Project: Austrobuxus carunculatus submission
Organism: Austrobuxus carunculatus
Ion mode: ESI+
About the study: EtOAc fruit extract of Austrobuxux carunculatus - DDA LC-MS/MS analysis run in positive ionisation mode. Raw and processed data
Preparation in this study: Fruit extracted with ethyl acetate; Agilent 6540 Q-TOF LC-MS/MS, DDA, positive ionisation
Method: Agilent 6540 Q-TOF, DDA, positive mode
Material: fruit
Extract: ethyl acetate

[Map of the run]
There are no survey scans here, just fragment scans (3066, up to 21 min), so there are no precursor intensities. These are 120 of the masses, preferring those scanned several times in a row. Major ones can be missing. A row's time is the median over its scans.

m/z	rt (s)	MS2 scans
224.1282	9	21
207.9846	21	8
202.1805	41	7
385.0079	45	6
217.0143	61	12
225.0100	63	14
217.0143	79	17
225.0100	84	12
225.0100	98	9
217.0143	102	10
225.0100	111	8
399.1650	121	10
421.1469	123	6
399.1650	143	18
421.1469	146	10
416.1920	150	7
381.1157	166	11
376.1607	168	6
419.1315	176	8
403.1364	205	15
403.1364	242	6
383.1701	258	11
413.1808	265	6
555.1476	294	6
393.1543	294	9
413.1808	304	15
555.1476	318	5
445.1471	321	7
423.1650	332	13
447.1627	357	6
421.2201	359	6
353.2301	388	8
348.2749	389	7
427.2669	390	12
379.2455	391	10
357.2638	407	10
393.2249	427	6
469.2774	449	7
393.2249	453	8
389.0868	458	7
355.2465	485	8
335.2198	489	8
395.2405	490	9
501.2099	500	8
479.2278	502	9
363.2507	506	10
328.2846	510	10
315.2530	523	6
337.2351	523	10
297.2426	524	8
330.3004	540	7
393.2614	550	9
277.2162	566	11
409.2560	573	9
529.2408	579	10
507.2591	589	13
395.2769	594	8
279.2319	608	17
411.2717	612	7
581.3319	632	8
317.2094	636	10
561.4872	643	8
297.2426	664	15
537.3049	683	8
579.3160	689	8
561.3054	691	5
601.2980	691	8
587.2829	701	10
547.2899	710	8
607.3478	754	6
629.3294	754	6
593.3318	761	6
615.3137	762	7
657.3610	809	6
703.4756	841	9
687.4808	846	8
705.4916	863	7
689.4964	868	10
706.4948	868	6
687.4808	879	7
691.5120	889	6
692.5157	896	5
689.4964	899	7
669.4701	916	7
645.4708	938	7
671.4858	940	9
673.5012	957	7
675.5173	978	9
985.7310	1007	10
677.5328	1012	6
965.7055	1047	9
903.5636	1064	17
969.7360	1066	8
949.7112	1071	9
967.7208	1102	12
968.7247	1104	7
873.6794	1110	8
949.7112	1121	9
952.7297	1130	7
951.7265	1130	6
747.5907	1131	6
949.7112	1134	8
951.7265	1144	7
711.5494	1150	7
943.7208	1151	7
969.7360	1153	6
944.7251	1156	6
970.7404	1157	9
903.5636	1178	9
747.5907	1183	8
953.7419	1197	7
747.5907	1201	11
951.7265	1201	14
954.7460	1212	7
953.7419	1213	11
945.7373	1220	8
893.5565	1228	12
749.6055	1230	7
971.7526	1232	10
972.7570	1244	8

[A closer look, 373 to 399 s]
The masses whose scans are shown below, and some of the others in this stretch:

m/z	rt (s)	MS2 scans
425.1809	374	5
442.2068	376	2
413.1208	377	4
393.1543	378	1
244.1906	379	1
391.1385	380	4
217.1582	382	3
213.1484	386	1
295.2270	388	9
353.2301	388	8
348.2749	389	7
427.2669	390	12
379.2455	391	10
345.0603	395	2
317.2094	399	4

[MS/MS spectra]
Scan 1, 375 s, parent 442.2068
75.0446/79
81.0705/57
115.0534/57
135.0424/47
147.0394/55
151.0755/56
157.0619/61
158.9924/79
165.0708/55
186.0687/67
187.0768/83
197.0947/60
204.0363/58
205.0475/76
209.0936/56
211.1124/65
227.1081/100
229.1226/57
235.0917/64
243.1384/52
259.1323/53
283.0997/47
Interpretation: Ion formula probably C21H32NO9+. This ion alone may not settle the call.

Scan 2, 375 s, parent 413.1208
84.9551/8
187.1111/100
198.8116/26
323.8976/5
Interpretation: Ion formula probably C20H22NaO8+.
Peaks:
- 187.1111 C13H15O+

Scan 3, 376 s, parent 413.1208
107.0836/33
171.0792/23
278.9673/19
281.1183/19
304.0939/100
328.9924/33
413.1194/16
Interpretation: Ion formula probably C20H22NaO8+. This ion alone may not settle the call.
Peaks:
- 304.0939 C16H16O6+•
- 413.1194 precursor

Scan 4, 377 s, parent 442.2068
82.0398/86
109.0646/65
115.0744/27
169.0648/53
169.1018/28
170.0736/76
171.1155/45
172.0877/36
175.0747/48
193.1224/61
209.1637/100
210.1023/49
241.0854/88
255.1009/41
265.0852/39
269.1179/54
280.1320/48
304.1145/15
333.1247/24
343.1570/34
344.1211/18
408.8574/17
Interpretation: Ion formula probably C21H32NO9+. This ion alone may not settle the call.

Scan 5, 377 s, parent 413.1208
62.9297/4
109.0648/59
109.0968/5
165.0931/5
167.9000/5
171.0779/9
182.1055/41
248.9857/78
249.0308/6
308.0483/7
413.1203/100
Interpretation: Ion formula probably C20H22NaO8+.
Peaks:
- 109.0648 C7H9O+
- 171.0779 C10H12NaO+
- 413.1203 precursor

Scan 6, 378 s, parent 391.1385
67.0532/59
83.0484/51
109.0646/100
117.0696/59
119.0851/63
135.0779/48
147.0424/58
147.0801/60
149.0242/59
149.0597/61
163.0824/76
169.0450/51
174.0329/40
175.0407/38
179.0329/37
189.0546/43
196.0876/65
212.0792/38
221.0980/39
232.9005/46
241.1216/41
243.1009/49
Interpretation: Ion formula probably C20H23O8+.
Peaks:
- 67.0532 C5H7+
- 83.0484 C5H7O+
- 109.0646 C7H9O+
- 117.0696 C9H9+
- 119.0851 C9H11+
- 147.0801 C10H11O+
- 149.0597 C9H9O2+
- 179.0329 C9H7O4+
- 189.0546 C11H9O3+
- 196.0876 C14H12O+•
- 241.1216 C16H17O2+ loss of C4H6O6
- 243.1009 C15H15O3+ loss of C5H8O5

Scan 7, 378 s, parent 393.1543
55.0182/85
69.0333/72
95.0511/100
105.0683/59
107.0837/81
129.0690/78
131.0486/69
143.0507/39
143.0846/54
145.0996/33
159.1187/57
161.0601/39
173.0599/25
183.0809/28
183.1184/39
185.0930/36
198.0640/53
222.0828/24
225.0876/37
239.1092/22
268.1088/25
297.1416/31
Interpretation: Ion C20H25O8+, likely [M+H]+ of C20H24O8; structure open. Much of the strong signal is not assigned to this ion.

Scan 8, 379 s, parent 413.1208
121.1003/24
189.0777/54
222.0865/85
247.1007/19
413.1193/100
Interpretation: Ion formula probably C20H22NaO8+. This ion alone may not settle the call.
Peaks:
- 121.1003 C9H13+
- 413.1193 precursor

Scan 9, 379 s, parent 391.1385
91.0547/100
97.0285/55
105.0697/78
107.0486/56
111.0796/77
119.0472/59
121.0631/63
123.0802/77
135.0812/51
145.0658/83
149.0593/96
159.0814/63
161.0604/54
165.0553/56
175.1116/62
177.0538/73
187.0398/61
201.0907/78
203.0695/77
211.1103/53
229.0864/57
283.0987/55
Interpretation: Ion formula probably C20H23O8+.
Peaks:
- 91.0547 C7H7+
- 97.0285 C5H5O2+
- 105.0697 C8H9+
- 107.0486 C7H7O+
- 111.0796 C7H11O+
- 123.0802 C8H11O+
- 135.0812 C9H11O+
- 149.0593 C9H9O2+
- 161.0604 C10H9O2+
- 165.0553 C9H9O3+
- 175.1116 C12H15O+
- 177.0538 C10H9O3+
- 201.0907 C13H13O2+ loss of C7H10O6
- 203.0695 C12H11O3+ loss of C8H12O5
- 229.0864 C14H13O3+ loss of C6H10O5

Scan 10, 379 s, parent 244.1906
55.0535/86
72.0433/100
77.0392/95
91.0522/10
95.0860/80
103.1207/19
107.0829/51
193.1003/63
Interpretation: Ion formula probably C13H26NO3+.
Peaks:
- 55.0535 C4H7+ loss of C9H19NO3
- 72.0433 C3H6NO+ loss of C10H20O2
- 77.0392 C6H5+
- 95.0860 C7H11+ loss of C6H15NO3

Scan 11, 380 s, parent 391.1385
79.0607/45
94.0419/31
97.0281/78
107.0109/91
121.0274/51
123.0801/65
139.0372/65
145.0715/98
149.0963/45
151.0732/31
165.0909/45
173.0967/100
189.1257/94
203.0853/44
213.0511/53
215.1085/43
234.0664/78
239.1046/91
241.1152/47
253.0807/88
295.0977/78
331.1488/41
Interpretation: Ion formula probably C20H23O8+. This scan alone may not settle the call.

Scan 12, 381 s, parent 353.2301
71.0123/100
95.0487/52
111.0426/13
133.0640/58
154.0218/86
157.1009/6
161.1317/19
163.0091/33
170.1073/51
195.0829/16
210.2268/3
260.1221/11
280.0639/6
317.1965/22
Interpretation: Ion C18H34NaO5+, likely [M+Na]+ of C18H34O5; structure open. This ion alone may not settle the call.
Peaks:
- 71.0123 C3H3O2+
- 95.0487 C6H7O+
- 133.0640 C9H9O+
- 157.1009 C12H13+
- 161.1317 C12H17+

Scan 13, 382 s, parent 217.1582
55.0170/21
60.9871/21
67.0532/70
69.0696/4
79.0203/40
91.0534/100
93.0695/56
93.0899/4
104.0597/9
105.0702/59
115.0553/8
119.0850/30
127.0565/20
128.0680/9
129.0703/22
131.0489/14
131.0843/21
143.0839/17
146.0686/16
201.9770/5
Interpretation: Ion formula probably C15H21O+.
Peaks:
- 55.0170 C3H3O+ loss of C12H18
- 67.0532 C5H7+ loss of C10H14O
- 91.0534 C7H7+ loss of C8H14O
- 93.0695 C7H9+ loss of C8H12O
- 105.0702 C8H9+ loss of C7H12O
- 119.0850 C9H11+ loss of C6H10O
- 129.0703 C10H9+ loss of C5H12O
- 131.0489 C9H7O+ loss of C6H14

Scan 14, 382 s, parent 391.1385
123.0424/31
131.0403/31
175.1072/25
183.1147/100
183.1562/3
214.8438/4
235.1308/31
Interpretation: Ion formula probably C20H23O8+. This scan alone may not settle the call. Much of the strong signal is not assigned to this ion.

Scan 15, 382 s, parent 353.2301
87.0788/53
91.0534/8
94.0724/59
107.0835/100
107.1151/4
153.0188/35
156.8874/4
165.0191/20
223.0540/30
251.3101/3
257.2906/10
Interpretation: The ion is C18H34NaO5+. This ion alone may not settle the call.

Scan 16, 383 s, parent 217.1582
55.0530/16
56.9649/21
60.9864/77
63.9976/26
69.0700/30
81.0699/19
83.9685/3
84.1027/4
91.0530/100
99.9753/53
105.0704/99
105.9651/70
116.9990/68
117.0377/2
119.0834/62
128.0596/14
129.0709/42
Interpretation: Ion formula probably C15H21O+. This scan alone may not settle the call. Much of the strong signal is not assigned to this ion.

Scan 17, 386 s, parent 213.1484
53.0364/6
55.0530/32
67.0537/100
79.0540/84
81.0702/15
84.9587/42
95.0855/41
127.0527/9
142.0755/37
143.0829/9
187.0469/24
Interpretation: Ion C12H21O3+, likely [M+H]+ of C12H20O3; structure open.
Peaks:
- 67.0537 C5H7+ loss of C7H14O3
- 79.0540 C6H7+ loss of C6H14O3
- 81.0702 C6H9+ loss of C6H12O3
- 95.0855 C7H11+ loss of C5H10O3

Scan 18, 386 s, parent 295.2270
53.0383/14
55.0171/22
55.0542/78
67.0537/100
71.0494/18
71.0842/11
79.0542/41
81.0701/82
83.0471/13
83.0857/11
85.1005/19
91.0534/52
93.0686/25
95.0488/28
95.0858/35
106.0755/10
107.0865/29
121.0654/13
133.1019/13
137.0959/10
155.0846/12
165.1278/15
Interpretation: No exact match. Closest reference: FA 18:4 ([M+H]+ 277.2162), shifted by +18.0106 (+H2O). That gives C18H31O3+. The scaffold is a hypothesis.
Peaks:
- 53.0383 C4H5+
- 55.0171 C3H3O+
- 55.0542 C4H7+
- 67.0537 C5H7+
- 71.0494 C4H7O+
- 79.0542 C6H7+
- 81.0701 C6H9+
- 83.0857 C6H11+
- 91.0534 C7H7+
- 95.0488 C6H7O+
- 95.0858 C7H11+
- 133.1019 C10H13+ loss of C8H18O3
- 137.0959 C9H13O+ loss of C9H18O2
- 165.1278 C11H17O+ loss of C7H14O2

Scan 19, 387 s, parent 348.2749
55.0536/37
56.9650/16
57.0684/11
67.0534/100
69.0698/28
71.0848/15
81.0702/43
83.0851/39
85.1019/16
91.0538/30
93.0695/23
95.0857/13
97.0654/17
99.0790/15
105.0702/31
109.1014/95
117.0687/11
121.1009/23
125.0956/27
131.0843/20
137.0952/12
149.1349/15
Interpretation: Elutes with scan 12, and the two masses fit one molecule, C18H34O5, as [M+Na]+ there and [M+NH4]+ here. The ion is then C18H38NO5+.
Peaks:
- 55.0536 C4H7+
- 67.0534 C5H7+
- 69.0698 C5H9+
- 71.0848 C5H11+
- 81.0702 C6H9+
- 83.0851 C6H11+
- 85.1019 C6H13+
- 91.0538 C7H7+
- 93.0695 C7H9+
- 95.0857 C7H11+
- 97.0654 C6H9O+
- 105.0702 C8H9+
- 109.1014 C8H13+
- 121.1009 C9H13+
- 125.0956 C8H13O+
- 137.0952 C9H13O+

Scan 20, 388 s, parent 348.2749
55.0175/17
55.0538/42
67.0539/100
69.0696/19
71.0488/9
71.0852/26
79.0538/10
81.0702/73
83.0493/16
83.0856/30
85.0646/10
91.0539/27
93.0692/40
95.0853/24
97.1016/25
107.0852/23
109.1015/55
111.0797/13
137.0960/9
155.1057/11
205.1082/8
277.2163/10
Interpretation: Appears at about the same time as scan 12, and the two masses fit one molecule, C18H34O5, as [M+Na]+ there and [M+NH4]+ here. That would make the ion C18H38NO5+.
Peaks:
- 55.0175 C3H3O+
- 55.0538 C4H7+
- 67.0539 C5H7+
- 69.0696 C5H9+
- 71.0488 C4H7O+
- 71.0852 C5H11+
- 79.0538 C6H7+
- 81.0702 C6H9+
- 83.0493 C5H7O+
- 83.0856 C6H11+
- 85.0646 C5H9O+
- 91.0539 C7H7+
- 93.0692 C7H9+
- 95.0853 C7H11+
- 97.1016 C7H13+
- 107.0852 C8H11+
- 109.1015 C8H13+
- 111.0797 C7H11O+
- 137.0960 C9H13O+
- 155.1057 C9H15O2+
- 277.2163 C18H29O2+

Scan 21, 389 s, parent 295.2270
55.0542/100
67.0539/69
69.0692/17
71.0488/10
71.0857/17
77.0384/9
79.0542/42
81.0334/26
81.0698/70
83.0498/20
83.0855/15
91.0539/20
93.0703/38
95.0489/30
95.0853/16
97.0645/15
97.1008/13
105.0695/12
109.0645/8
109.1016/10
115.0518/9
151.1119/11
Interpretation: Ion C18H31O3+, likely [M+H]+ of C18H30O3; structure open.
Peaks:
- 55.0542 C4H7+
- 67.0539 C5H7+
- 69.0692 C5H9+
- 71.0488 C4H7O+
- 71.0857 C5H11+
- 77.0384 C6H5+
- 79.0542 C6H7+
- 81.0334 C5H5O+
- 81.0698 C6H9+
- 83.0498 C5H7O+
- 83.0855 C6H11+
- 91.0539 C7H7+
- 93.0703 C7H9+
- 95.0489 C6H7O+
- 95.0853 C7H11+
- 97.0645 C6H9O+ loss of C12H22O2
- 97.1008 C7H13+ loss of C11H18O3
- 105.0695 C8H9+ loss of C10H22O3
- 109.0645 C7H9O+ loss of C11H22O2
- 109.1016 C8H13+ loss of C10H18O3
- 151.1119 C10H15O+ loss of C8H16O2

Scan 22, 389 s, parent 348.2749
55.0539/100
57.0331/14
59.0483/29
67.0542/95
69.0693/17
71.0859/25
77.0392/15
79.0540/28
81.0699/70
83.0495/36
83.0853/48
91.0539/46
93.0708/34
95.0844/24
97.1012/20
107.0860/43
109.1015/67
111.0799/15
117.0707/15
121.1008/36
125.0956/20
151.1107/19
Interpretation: Comes out with scan 12, and together they fit one molecule, C18H34O5, as [M+Na]+ there and [M+NH4]+ here. The ion is then C18H38NO5+.
Peaks:
- 55.0539 C4H7+
- 57.0331 C3H5O+
- 59.0483 C3H7O+
- 67.0542 C5H7+
- 69.0693 C5H9+
- 71.0859 C5H11+
- 77.0392 C6H5+
- 79.0540 C6H7+
- 81.0699 C6H9+
- 83.0495 C5H7O+
- 83.0853 C6H11+
- 91.0539 C7H7+
- 97.1012 C7H13+
- 107.0860 C8H11+
- 109.1015 C8H13+
- 111.0799 C7H11O+
- 117.0707 C9H9+
- 121.1008 C9H13+
- 125.0956 C8H13O+
- 151.1107 C10H15O+

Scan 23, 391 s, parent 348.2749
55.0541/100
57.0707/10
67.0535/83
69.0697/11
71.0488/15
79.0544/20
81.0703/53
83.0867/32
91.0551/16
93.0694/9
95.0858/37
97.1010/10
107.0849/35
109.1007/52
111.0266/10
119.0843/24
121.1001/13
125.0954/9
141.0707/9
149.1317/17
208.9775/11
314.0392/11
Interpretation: Elutes with scan 12, and the two masses fit one molecule, C18H34O5, as [M+Na]+ there and [M+NH4]+ here. The ion is then C18H38NO5+.
Peaks:
- 55.0541 C4H7+
- 57.0707 C4H9+
- 67.0535 C5H7+
- 69.0697 C5H9+
- 71.0488 C4H7O+
- 79.0544 C6H7+
- 81.0703 C6H9+
- 93.0694 C7H9+
- 95.0858 C7H11+
- 97.1010 C7H13+
- 107.0849 C8H11+
- 109.1007 C8H13+
- 121.1001 C9H13+
- 125.0954 C8H13O+
- 149.1317 C11H17+

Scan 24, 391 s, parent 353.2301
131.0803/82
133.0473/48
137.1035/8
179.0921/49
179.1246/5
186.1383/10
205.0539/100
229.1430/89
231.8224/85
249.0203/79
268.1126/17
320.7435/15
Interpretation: Ion formula probably C18H34NaO5+. This ion alone may not settle the call. Much of the strong signal is not assigned to this ion.

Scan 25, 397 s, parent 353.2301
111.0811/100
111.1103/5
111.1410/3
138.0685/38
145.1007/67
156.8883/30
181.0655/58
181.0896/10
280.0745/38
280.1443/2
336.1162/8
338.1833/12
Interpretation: Ion formula probably C18H34NaO5+. This ion alone may not settle the call.

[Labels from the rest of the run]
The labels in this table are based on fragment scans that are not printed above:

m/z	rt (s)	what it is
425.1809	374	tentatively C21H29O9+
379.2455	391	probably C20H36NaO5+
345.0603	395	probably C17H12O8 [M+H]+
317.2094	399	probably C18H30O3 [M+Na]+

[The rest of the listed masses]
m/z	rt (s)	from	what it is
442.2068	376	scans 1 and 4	tentatively C21H32NO9+
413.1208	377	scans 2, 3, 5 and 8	tentatively C20H22NaO8+
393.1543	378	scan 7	probably C20H24O8 [M+H]+ (the spectrum may be mixed)
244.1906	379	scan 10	tentatively C13H26NO3+
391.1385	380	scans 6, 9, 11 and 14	tentatively C20H23O8+
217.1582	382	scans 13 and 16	tentatively C15H21O+
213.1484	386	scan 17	probably C12H20O3 [M+H]+
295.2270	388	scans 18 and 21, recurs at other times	probably C18H30O3 [M+H]+ (perhaps background, or a peak's tail)
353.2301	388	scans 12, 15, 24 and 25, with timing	probably [M+Na]+ of the molecule that gives 348.2749 (C18H34O5)
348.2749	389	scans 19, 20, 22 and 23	probably C18H34O5 [M+NH4]+
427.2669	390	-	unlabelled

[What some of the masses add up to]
- At 389 s, 2 masses probably come from one molecule, C18H34O5: 348.2749 [M+NH4]+ and 353.2301 [M+Na]+.